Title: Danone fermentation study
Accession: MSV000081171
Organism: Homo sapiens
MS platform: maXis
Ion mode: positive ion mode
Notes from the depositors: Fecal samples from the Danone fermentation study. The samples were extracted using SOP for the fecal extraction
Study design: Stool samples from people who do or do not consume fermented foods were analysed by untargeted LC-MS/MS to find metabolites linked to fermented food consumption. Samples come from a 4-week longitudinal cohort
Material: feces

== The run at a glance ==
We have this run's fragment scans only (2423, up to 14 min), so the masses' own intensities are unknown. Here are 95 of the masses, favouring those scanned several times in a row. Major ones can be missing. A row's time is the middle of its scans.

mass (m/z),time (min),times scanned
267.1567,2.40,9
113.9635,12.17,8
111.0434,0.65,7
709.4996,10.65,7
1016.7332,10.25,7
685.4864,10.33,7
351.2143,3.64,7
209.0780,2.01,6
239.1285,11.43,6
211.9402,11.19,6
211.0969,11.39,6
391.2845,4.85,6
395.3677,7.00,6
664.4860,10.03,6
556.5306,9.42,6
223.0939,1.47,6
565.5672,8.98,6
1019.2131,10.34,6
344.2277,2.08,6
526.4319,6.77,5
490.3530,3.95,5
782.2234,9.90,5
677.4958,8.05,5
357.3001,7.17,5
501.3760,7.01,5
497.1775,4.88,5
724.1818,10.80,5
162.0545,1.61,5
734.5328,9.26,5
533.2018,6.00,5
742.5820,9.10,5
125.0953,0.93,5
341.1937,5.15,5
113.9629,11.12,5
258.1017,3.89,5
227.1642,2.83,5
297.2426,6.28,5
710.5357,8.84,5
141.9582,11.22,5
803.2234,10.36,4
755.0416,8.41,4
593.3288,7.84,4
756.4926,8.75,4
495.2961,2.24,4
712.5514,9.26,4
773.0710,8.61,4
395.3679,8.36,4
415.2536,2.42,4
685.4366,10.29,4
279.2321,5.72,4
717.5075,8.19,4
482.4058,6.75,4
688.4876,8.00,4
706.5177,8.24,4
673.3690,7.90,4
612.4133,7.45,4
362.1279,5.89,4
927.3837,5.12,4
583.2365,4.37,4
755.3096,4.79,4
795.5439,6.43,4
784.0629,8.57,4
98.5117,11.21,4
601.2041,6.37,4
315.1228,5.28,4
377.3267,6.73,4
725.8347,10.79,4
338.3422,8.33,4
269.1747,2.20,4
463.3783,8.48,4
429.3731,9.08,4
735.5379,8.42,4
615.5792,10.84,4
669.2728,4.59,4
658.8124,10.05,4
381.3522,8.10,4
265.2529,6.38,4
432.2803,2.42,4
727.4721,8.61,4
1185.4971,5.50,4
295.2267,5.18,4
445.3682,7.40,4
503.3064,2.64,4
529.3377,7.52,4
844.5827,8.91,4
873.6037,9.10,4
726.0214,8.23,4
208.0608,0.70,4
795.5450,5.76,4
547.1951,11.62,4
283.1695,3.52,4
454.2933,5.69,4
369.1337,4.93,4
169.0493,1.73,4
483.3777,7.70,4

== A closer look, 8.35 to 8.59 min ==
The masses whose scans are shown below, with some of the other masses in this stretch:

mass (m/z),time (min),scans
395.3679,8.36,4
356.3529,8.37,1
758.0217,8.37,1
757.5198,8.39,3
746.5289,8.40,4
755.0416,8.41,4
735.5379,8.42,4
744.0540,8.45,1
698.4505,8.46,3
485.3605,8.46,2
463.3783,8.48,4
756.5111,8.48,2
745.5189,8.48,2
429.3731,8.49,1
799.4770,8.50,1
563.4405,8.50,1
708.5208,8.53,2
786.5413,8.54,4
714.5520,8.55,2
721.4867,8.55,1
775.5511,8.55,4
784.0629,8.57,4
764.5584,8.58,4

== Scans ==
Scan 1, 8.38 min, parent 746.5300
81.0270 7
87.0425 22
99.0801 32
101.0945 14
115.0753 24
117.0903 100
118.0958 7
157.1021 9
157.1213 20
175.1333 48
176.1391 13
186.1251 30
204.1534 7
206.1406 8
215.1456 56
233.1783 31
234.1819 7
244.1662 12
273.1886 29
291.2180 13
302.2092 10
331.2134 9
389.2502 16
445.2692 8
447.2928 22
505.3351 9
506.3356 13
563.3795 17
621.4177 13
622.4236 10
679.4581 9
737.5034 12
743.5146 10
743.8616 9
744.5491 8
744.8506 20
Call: Small ions: 117.0903 C6H13O2+, 115.0753 C6H11O2+, 99.0801 C6H11O+. No formula scored well. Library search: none.

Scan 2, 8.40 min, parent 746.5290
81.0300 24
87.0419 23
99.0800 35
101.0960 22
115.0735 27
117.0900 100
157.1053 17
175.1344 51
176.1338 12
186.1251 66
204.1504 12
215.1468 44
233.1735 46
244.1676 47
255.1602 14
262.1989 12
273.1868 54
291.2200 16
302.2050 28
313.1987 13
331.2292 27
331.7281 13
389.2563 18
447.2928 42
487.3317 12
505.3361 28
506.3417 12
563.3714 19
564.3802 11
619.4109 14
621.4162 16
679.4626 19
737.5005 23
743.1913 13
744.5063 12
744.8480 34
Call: Small ions: 101.0960 C6H13O+, 99.0800 C6H11O+. No formula scored well. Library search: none.

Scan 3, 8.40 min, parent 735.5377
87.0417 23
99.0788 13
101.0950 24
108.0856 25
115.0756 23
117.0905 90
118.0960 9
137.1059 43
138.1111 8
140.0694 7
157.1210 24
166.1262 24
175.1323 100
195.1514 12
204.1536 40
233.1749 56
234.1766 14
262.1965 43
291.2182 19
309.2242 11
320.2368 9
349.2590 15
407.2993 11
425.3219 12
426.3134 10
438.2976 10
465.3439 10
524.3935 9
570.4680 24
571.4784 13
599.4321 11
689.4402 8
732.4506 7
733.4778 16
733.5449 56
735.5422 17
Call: Small ions: 117.0905 C6H13O2+, 115.0756 C6H11O2+. No formula scored well. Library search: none.

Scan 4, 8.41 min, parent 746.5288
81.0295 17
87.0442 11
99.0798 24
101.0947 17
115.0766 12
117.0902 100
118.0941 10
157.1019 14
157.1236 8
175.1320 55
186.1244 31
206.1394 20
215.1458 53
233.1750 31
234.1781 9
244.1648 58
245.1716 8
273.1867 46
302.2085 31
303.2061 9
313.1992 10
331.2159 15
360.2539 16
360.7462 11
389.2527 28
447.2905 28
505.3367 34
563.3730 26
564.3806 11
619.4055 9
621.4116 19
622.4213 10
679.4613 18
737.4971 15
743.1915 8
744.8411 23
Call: Small ions: 99.0798 C6H11O+, 87.0442 C4H7O2+. No formula scored well. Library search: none.

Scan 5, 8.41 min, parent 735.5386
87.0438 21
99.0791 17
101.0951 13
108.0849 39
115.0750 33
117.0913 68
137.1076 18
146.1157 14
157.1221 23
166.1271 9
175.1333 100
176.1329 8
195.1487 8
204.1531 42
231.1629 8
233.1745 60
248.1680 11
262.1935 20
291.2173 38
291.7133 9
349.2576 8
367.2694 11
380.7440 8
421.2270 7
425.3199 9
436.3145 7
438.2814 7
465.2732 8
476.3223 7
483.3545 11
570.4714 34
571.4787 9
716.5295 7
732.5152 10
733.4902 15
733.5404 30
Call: Small ions: 157.1221 C9H17O2+, 115.0750 C6H11O2+, 87.0438 C4H7O2+. No formula scored well. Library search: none.

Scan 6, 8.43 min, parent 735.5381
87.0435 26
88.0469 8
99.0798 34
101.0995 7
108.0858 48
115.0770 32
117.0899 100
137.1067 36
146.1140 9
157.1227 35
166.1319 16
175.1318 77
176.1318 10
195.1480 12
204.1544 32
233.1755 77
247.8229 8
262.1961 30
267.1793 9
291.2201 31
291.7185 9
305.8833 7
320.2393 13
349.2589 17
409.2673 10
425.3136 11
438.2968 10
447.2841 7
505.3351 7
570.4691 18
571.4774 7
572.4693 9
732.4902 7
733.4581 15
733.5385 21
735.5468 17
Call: Small ions: 137.1067 C8H13N2+, 99.0798 C6H11O+, 87.0435 C4H7O2+. No formula scored well. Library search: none.

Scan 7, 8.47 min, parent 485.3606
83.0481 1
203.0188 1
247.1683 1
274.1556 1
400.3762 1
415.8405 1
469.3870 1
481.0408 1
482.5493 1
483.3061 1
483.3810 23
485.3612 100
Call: Ion formula probably C29H50NaO4+. Another ion of the same compound would help confirm this.

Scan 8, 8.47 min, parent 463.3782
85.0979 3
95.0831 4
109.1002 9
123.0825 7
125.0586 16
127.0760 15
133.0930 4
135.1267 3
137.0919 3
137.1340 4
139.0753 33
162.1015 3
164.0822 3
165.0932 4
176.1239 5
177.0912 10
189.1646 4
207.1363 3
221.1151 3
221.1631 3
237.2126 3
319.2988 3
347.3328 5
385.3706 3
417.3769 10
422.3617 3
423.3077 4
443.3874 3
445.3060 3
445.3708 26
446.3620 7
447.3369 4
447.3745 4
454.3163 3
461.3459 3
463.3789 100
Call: The ion is C29H51O4+.

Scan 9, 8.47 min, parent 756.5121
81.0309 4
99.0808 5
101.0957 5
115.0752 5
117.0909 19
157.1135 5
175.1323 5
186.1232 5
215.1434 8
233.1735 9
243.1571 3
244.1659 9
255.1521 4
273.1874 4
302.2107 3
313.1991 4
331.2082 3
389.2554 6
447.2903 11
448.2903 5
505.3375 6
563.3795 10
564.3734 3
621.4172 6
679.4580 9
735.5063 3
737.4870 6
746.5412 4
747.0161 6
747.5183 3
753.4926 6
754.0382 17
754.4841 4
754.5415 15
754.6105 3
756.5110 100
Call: Small ions: 117.0909 C6H13O2+, 115.0752 C6H11O2+, 101.0957 C6H13O+. No formula scored well. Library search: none.

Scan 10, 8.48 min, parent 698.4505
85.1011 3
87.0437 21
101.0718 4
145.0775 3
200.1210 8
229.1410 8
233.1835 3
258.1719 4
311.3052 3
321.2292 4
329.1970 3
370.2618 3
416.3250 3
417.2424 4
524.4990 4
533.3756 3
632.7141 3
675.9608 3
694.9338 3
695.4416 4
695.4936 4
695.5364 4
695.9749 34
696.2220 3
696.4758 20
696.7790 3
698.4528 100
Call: Small ions: 87.0437 C4H7O2+, 85.1011 C6H13+. No formula scored well. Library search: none.

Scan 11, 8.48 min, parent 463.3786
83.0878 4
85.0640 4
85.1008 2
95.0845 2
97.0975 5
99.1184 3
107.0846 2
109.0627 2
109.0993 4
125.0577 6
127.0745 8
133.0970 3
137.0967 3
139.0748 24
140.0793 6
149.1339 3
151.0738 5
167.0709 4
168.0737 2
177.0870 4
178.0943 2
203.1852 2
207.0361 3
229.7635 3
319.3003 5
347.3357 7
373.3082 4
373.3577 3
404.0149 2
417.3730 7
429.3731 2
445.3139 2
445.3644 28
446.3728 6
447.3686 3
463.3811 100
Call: Neutral losses: CH2O2 to 417.3730. Small ions: 133.0970 C5H13N2O2+, 85.1008 C6H13+. No formula scored well. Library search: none.

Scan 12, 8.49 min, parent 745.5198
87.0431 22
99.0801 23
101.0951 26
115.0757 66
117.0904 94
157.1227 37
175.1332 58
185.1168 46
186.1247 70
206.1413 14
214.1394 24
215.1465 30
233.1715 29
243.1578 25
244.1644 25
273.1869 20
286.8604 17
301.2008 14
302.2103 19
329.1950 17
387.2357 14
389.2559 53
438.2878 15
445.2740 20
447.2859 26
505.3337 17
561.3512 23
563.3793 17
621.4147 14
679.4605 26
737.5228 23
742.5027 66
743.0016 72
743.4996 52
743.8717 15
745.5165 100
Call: Small ions: 117.0904 C6H13O2+, 99.0801 C6H11O+. No formula scored well. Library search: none.

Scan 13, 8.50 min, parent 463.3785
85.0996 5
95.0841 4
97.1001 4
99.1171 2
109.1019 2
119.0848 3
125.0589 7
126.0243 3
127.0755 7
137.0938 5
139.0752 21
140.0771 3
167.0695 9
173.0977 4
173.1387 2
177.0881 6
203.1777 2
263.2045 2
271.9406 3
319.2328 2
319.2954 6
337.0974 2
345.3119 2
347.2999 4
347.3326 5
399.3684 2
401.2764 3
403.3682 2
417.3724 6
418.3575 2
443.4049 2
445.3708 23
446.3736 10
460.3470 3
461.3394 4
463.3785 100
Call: Ion formula probably C29H51O4+.

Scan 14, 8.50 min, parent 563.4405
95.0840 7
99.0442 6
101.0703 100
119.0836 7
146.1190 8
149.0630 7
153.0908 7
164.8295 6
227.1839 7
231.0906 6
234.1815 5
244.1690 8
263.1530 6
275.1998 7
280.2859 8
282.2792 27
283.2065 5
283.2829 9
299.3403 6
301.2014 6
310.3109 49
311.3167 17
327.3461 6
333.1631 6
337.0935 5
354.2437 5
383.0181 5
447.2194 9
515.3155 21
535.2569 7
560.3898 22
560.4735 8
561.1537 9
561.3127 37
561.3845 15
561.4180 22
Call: Small ions: 153.0908 C9H13O2+, 101.0703 C4H9N2O+, 99.0442 C5H7O2+. No formula scored well. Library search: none.

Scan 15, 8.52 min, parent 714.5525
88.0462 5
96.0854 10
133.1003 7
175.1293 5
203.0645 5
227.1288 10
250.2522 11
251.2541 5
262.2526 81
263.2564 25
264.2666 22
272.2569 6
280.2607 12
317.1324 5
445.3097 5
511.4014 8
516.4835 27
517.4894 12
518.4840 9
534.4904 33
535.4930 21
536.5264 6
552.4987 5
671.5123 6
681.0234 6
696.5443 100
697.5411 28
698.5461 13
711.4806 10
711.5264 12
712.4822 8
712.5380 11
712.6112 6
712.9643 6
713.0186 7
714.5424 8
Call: The ion is C40H76NO9+. A better scan would help confirm this.

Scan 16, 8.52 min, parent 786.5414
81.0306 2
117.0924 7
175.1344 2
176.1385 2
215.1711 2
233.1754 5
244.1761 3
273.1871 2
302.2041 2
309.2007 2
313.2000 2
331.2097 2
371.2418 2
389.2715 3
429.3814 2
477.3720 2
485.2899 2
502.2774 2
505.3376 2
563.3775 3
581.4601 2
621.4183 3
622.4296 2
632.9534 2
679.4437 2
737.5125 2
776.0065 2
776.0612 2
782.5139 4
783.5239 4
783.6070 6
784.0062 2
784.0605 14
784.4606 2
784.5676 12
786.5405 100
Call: Ion formula probably C46H77NO7P+. A better scan would help confirm this.

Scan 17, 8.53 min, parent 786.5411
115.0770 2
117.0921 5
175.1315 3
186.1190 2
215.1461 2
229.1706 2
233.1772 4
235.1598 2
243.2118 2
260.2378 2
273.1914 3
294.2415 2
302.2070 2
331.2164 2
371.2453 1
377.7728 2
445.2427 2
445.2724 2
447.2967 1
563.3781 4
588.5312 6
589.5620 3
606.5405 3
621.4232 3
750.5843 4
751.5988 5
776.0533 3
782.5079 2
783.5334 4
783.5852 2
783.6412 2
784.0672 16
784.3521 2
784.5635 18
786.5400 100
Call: Ion formula probably C46H77NO7P+. A better scan would help confirm this.

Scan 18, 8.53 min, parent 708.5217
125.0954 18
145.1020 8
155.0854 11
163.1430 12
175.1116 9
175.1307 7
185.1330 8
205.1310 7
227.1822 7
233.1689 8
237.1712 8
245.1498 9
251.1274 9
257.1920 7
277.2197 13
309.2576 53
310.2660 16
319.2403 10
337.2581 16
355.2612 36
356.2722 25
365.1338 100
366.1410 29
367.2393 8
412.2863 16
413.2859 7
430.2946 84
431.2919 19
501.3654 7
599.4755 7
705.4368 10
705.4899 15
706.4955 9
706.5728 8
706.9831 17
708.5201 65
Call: Small ions: 155.0854 C12H11+, 125.0954 C8H13O+. No formula scored well. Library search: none.

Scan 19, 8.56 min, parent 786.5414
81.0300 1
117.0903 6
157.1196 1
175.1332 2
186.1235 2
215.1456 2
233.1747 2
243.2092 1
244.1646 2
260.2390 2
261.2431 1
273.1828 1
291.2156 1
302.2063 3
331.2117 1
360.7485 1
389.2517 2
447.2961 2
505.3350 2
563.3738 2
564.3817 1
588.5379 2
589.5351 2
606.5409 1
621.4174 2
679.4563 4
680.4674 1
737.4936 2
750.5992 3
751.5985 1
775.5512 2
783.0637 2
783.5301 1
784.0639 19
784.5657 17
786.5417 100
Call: Ion formula probably C46H77NO7P+. A better scan would help confirm this.

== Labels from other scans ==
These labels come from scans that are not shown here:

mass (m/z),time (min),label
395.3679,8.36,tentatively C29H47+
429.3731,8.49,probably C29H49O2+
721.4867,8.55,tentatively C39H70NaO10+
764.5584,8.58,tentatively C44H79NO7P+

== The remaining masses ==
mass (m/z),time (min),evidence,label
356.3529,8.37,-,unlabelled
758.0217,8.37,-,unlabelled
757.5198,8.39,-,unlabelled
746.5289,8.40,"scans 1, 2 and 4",unlabelled
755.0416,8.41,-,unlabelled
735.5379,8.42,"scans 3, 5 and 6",unlabelled
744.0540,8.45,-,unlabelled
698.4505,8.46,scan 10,unlabelled
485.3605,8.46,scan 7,tentatively C29H50NaO4+
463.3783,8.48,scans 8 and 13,probably C29H51O4+
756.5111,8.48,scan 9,unlabelled
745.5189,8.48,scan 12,unlabelled
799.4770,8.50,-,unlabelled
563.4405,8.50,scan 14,unlabelled
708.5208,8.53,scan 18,unlabelled
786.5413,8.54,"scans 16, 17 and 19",tentatively C46H77NO7P+
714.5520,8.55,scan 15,probably C40H76NO9+
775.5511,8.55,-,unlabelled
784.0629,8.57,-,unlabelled